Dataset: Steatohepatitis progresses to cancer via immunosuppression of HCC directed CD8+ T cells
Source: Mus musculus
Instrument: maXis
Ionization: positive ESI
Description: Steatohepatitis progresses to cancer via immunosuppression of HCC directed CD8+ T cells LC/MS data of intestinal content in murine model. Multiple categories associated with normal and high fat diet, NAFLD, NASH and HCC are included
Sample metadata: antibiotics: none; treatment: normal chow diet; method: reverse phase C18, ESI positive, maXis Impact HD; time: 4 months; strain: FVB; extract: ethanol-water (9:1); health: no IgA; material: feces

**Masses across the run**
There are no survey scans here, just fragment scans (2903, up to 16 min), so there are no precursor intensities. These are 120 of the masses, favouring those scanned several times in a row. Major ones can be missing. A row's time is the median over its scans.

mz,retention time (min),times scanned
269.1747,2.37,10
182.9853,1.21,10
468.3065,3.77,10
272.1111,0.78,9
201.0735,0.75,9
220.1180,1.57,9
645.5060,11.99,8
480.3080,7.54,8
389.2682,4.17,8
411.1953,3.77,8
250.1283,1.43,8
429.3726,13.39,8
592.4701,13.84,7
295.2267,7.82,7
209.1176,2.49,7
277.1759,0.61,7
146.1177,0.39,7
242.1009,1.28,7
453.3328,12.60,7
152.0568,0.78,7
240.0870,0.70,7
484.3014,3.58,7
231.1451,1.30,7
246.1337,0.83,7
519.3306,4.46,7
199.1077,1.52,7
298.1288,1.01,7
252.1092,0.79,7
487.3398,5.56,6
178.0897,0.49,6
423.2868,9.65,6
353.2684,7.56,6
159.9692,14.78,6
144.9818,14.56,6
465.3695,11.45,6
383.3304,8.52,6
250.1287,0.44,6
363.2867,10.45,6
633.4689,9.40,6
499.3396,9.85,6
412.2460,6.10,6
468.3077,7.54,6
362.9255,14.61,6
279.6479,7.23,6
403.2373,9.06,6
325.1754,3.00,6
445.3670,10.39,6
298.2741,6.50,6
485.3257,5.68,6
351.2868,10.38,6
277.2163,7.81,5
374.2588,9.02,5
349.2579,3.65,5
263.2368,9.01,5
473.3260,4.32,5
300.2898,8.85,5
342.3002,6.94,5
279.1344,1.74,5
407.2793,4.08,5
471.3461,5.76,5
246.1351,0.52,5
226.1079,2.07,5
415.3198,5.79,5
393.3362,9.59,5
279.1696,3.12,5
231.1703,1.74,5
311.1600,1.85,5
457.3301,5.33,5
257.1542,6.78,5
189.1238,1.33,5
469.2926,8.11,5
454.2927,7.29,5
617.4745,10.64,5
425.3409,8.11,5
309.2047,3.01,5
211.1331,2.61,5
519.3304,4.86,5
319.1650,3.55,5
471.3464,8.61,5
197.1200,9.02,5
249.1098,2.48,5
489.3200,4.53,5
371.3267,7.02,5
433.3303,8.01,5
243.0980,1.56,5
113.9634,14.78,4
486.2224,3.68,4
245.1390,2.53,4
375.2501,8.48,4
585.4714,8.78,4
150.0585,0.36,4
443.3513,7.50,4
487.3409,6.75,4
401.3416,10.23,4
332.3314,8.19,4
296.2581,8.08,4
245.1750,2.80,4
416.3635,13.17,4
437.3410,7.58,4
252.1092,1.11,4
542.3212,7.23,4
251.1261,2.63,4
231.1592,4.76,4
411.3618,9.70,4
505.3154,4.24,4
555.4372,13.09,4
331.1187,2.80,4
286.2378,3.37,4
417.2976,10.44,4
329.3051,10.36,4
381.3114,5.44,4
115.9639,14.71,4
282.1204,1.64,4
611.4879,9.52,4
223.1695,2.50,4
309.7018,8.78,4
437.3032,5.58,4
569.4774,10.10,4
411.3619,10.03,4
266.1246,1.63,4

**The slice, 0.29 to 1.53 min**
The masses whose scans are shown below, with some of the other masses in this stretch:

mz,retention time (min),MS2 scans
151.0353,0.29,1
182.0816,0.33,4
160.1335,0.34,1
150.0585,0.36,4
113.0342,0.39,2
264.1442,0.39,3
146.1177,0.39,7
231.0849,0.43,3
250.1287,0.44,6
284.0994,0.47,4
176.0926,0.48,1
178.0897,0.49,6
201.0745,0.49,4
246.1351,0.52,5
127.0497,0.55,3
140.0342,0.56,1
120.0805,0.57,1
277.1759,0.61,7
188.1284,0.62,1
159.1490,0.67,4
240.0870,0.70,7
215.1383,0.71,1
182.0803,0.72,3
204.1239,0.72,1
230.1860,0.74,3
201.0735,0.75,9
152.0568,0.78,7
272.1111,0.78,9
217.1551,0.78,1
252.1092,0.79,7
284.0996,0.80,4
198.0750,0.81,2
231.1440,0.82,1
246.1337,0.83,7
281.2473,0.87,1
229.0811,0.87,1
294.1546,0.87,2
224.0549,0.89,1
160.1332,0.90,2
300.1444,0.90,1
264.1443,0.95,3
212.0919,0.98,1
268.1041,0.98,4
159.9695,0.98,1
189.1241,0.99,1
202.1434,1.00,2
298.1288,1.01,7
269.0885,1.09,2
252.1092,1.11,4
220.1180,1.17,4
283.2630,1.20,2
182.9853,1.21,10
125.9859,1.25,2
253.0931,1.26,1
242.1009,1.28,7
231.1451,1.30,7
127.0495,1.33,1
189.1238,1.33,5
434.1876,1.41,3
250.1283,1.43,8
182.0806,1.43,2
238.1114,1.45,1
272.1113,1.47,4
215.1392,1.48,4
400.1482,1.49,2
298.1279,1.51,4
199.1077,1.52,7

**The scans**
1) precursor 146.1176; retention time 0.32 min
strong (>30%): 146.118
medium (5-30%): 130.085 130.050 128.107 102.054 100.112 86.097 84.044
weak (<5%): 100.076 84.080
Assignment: Ion formula C7H16NO2+; adduct and structure open.
Peak assignments: 84.044 C4H6NO+ | 84.080 C5H10N+ (loss of C2H6O2) | 86.097 C5H12N+ (loss of C2H4O2) | 100.076 C5H10NO+ (loss of C2H6O) | 100.112 C6H14N+ (loss of CH2O2) | 102.054 C4H8NO2+ (loss of C3H8) | 128.107 C7H14NO+ (loss of H2O) | 146.118 precursor

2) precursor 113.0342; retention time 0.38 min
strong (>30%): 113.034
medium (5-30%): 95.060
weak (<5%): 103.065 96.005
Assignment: Tentative composition C4H5N2O2+.

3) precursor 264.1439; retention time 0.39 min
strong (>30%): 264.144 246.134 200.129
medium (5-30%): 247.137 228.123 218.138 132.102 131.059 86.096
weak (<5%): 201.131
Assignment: C11H22NO6+; most likely C11H21NO6 as [M+H]+. No structure assigned. Likely class: Carboxylic acids and derivatives.
Peak assignments: 86.096 C5H12N+ | 132.102 C6H14NO2+ | 200.129 C10H18NO3+ (loss of CH2O2 + H2O) | 218.138 C10H20NO4+ (loss of CH2O2) | 228.123 C11H18NO4+ (loss of 2 H2O) | 246.134 C11H20NO5+ (loss of H2O) | 264.144 precursor
Structure candidates for C11H21NO6 [M+H]+, most likely first: CC(C)CC(NCC(=O)C(O)C(O)CO)C(=O)O (19%) | CC(C)CC(NCC1(O)OCC(O)C1O)C(=O)O (in silico) (11%) | CCC(C)C(NCC(=O)C(O)C(O)CO)C(=O)O (4%) | none of these (66%)

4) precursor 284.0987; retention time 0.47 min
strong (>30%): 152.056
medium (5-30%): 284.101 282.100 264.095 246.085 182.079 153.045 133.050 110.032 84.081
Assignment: Ion formula C10H14N5O5+; adduct and structure open.
Peak assignments: 84.081 C5H10N+ | 152.056 C5H6N5O+ | 182.079 C7H10N4O2+• | 284.101 precursor
Structure candidates for C10H13N5O5 [M+H]+, most likely first: Guanosine, Nc1nc2c(ncn2C2OC(CO)C(O)C2O)c(=O)[nH]1 (34%) | Nc1nc2c(ncn2CC2OC(O)C(O)C2O)c(=O)[nH]1 (10%) | Crotonoside, Nc1nc(O)nc2c1ncn2C1OC(CO)C(O)C1O (7%) | 7-beta-Ribofuranosylguanine, Nc1nc2ncn(C3OC(CO)C(O)C3O)c2c(=O)[nH]1 (4%) | none of these (45%)

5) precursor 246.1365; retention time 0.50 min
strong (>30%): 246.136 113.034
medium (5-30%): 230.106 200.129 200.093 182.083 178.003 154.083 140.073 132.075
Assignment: No formula scored well. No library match.

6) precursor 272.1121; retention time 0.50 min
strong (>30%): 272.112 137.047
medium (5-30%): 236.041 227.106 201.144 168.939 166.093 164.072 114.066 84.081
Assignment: Fragments with one fitting formula: 114.066 C4H8N3O+, 84.081 C5H10N+. No formula scored well. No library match.

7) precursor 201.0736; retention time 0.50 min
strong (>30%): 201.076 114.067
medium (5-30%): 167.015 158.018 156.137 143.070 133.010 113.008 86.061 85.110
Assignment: Mass differences fit C5H8 to 133.010. No formula scored well. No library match.

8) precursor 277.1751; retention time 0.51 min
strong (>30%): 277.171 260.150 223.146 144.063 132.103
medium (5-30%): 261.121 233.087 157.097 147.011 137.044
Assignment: Mass differences fit NH3 to 260.150. Fragments with one fitting formula: 157.097 C7H13N2O2+. No formula scored well. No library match.

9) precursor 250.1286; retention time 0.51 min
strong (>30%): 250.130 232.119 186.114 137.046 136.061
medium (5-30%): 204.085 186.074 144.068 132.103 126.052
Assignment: Tentative composition C10H20NO6+. This scan alone may not settle the call.

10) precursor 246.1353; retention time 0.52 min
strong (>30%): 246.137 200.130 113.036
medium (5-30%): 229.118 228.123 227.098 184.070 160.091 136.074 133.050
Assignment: Mass differences fit CH2O2 to 200.130. No formula scored well. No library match.

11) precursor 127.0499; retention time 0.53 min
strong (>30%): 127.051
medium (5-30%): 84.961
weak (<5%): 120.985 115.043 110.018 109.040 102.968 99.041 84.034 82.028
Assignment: Ion formula C5H7N2O2+; adduct and structure open. This scan alone may not settle the call.

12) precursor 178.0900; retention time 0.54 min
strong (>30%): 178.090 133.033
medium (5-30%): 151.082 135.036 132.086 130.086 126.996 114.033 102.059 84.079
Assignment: Ion formula C7H16NO2S+; adduct and structure open. This scan alone may not settle the call.

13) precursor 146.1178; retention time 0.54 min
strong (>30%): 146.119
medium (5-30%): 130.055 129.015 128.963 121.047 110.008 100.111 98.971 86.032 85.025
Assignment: Tentative composition C7H16NO2+.

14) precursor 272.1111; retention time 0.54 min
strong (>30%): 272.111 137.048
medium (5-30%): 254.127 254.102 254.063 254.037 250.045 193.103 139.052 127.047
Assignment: Tentative composition C10H19NNaO6+. This ion alone may not settle the call.

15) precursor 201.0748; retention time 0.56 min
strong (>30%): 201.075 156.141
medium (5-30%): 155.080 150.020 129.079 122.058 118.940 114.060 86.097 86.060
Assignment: No formula scored well. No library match.

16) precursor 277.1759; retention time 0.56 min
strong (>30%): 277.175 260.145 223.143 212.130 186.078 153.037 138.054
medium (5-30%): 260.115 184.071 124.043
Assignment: Mass differences fit 3 H2O to 223.143. No formula scored well. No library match.

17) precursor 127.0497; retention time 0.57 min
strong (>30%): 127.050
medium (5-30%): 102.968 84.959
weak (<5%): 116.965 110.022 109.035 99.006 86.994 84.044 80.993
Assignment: Tentative composition C5H7N2O2+. This scan alone may not settle the call.

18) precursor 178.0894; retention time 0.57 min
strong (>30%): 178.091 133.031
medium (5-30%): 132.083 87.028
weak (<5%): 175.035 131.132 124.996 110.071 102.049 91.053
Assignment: Mass differences fit C2H7N to 133.031, CH2O2 to 132.083. No formula scored well. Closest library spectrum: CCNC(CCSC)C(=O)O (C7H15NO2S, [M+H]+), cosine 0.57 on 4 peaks; too weak to name it.

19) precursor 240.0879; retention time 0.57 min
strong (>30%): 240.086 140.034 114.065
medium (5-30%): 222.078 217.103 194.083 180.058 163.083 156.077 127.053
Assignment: Mass differences fit H2O to 222.078, CH2O2 to 194.083. Fragments with one fitting formula: 140.034 C6H6NO3+. No formula scored well. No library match.

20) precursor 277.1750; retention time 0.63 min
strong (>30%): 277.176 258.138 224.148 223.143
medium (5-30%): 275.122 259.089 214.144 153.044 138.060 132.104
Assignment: Mass differences fit 3 H2O to 223.143. No formula scored well. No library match.

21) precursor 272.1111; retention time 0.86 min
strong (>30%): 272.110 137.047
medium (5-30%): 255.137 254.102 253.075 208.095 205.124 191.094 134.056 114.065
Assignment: Mass differences fit CH2O2 + H2O to 208.095. No formula scored well. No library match.

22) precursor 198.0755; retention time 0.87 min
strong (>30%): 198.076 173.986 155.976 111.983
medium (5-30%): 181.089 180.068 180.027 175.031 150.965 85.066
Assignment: No formula scored well. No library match.

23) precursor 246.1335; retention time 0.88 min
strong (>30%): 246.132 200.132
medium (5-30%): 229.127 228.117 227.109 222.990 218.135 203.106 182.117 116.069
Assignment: Tentative composition C11H20NO5+.

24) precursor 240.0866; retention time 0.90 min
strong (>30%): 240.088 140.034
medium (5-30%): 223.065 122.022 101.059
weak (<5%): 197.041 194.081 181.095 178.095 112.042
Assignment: C11H14NO5+; most likely C11H13NO5 as [M+H]+. No structure assigned.
Peak assignments: 101.059 C5H9O2+ | 140.034 C6H6NO3+ | 240.088 precursor

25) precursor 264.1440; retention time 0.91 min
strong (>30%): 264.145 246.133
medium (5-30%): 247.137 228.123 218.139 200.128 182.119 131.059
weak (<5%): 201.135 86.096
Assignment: C11H22NO6+; most likely C11H21NO6 as [M+H]+. No structure assigned. Likely class: Carboxylic acids and derivatives.
Peak assignments: 200.128 C10H18NO3+ (loss of CH2O2 + H2O) | 218.139 C10H20NO4+ (loss of CH2O2) | 228.123 C11H18NO4+ (loss of 2 H2O) | 246.133 C11H20NO5+ (loss of H2O) | 264.145 precursor
Structure candidates for C11H21NO6 [M+H]+, most likely first: CC(C)CC(NCC(=O)C(O)C(O)CO)C(=O)O (19%) | CC(C)CC(NCC1(O)OCC(O)C1O)C(=O)O (in silico) (11%) | CCC(C)C(NCC(=O)C(O)C(O)CO)C(=O)O (4%) | none of these (66%)

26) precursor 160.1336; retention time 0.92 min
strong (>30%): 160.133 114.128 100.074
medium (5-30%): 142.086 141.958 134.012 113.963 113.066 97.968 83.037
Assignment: Ion formula C8H18NO2+; adduct and structure open. This scan alone may not settle the call.

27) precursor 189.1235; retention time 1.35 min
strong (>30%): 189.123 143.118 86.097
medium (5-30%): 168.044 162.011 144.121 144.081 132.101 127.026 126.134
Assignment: Tentatively Gly-Leu, CC(C)CC(NC(=O)CN)C(=O)O or a related isomer (C8H16N2O3, [M+H]+).

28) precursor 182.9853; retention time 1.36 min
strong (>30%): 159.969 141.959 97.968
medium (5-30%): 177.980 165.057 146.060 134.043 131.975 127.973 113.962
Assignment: Reads as inorganic or metal-containing ion.

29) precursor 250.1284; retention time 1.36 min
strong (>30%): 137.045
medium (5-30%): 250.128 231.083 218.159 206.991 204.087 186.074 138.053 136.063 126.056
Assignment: Tentative composition C10H20NO6+. This scan alone may not settle the call.

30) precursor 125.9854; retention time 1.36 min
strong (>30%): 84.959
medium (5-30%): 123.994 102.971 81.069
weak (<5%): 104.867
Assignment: Reads as inorganic or metal-containing ion.

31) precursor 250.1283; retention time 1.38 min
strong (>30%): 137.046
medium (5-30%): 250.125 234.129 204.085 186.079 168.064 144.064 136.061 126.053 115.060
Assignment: Tentative composition C10H20NO6+.
Peak assignments: 136.061 C4H10NO4+ | 137.046 C7H7NO2+• | 144.064 C6H10NO3+
Structure candidates for C10H19NO6 [M+H]+, most likely first: CCOC1OC(CO)C(O)C(O)C1NC(C)=O (7%) | COC1OC(CO)C(O)C(OC)C1NC(C)=O (7%) | COC1(OC)CCN(C(=O)OCCO)CC1O (in silico) (3%) | none of these (83%)

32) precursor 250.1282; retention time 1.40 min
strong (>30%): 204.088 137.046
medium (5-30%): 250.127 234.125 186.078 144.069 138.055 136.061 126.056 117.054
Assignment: Tentative composition C10H20NO6+. This scan alone may not settle the call.
Peak assignments: 117.054 C5H9O3+ | 126.056 C6H8NO2+ | 136.061 C4H10NO4+ | 137.046 C7H7NO2+• | 138.055 C7H8NO2+ | 250.127 precursor
Structure candidates for C10H19NO6 [M+H]+, most likely first: CCOC1OC(CO)C(O)C(O)C1NC(C)=O (14%) | COC1OC(CO)C(O)C(OC)C1NC(C)=O (8%) | none of these (78%)

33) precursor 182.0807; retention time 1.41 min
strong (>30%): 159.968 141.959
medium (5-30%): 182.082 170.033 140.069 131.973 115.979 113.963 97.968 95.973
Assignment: Tentative composition C9H12NO3+. This scan alone may not settle the call. Much of the strong signal is not assigned to this ion.

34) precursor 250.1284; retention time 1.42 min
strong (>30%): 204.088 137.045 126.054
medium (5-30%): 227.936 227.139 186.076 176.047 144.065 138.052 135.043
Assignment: Ion formula C10H20NO6+; adduct and structure open. This scan alone may not settle the call.

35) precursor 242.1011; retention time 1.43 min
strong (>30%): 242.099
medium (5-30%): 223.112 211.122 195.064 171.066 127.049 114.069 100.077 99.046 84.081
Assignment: Fragments with one fitting formula: 84.081 C5H10N+. No formula scored well. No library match.

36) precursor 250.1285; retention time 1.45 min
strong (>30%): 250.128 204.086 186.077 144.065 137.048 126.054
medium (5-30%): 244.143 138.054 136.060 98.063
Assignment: Tentative composition C10H20NO6+.
Peak assignments: 126.054 C6H8NO2+ | 136.060 C4H10NO4+ | 137.048 C7H7NO2+• | 138.054 C7H8NO2+ | 144.065 C6H10NO3+ | 186.077 C8H12NO4+ | 250.128 precursor
Structure candidates for C10H19NO6 [M+H]+, most likely first: CCOC1OC(CO)C(O)C(O)C1NC(C)=O (20%) | COC1OC(CO)C(O)C(OC)C1NC(C)=O (10%) | none of these (70%)

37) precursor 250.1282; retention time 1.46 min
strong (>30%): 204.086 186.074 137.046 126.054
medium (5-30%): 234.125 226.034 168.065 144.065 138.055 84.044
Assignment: [M+H]+ of C10H19NO6; best candidate, uncertain: CCOC1OC(CO)C(O)C(O)C1NC(C)=O. Likely class: Organooxygen compounds. This scan alone may not settle the call.
Peak assignments: 84.044 C4H6NO+ | 126.054 C6H8NO2+ | 138.055 C7H8NO2+ | 144.065 C6H10NO3+ | 168.065 C8H10NO3+ | 204.086 C8H14NO5+ (loss of C2H6O)
Structure candidates for C10H19NO6 [M+H]+, most likely first: CCOC1OC(CO)C(O)C(O)C1NC(C)=O (57%) | none of these (43%)

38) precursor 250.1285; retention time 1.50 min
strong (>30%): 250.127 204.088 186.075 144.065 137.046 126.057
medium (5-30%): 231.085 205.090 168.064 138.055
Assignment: Ion formula C10H20NO6+; adduct and structure open. This scan alone may not settle the call.

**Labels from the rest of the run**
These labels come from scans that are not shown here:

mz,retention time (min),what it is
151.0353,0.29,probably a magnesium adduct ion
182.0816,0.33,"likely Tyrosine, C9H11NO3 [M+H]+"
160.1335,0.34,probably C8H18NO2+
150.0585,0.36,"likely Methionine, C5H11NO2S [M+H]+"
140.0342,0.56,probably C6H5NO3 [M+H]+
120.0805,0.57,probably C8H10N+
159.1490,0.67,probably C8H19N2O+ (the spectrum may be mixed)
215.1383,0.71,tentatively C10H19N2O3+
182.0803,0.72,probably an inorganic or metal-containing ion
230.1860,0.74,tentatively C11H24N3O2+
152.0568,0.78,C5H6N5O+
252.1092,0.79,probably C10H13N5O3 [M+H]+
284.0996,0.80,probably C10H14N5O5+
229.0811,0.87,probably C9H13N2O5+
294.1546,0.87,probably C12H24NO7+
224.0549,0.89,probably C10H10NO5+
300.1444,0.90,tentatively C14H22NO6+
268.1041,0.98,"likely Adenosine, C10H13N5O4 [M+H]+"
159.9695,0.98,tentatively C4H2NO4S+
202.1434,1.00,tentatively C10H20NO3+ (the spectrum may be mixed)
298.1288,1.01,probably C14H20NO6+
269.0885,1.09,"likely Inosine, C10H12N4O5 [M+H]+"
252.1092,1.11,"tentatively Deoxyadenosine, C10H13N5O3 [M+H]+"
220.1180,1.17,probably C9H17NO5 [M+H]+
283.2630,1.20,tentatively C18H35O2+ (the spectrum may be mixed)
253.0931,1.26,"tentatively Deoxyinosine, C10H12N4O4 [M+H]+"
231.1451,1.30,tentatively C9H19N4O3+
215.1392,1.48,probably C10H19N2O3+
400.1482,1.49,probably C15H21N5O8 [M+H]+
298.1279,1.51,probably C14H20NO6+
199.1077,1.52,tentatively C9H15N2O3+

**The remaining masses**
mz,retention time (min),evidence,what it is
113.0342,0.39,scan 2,tentatively C4H5N2O2+
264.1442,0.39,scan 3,probably C11H21NO6 [M+H]+
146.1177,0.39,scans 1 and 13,C7H16NO2+
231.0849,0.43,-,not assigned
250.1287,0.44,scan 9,tentatively C10H20NO6+
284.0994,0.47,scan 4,C10H14N5O5+
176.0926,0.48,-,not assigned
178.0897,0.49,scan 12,probably C7H16NO2S+
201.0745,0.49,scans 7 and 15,not assigned
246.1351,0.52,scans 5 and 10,not assigned
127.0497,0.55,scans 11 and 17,probably C5H7N2O2+
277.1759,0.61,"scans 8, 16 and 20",not assigned
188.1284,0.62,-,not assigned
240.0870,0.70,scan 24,probably C11H13NO5 [M+H]+
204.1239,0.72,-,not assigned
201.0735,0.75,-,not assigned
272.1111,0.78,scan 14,tentatively C10H19NNaO6+
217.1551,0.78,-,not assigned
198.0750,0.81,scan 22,not assigned
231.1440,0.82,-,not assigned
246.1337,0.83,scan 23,tentatively C11H20NO5+
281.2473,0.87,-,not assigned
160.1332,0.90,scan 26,probably C8H18NO2+
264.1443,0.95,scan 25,probably C11H21NO6 [M+H]+
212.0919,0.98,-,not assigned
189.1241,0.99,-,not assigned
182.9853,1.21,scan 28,probably an inorganic or metal-containing ion
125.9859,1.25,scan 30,probably an inorganic or metal-containing ion
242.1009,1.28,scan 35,not assigned
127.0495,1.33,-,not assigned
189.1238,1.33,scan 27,"tentatively Gly-Leu or an isomer, C8H16N2O3 [M+H]+"
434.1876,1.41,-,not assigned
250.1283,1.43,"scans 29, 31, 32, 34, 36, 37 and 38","tentatively CCOC1OC(CO)C(O)C(O)C1NC(C)=O, C10H19NO6 [M+H]+"
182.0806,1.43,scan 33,tentatively C9H12NO3+ (the spectrum may be mixed)
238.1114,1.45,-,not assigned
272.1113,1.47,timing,probably [M+Na]+ of the molecule that gives 250.1283 (tentatively CCOC1OC(CO)C(O)C(O)C1NC(C)=O)

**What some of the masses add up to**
- At 1.43 min, 2 masses probably come from one molecule, tentatively CCOC1OC(CO)C(O)C(O)C1NC(C)=O (C10H19NO6): 250.1283 [M+H]+ and 272.1113 [M+Na]+.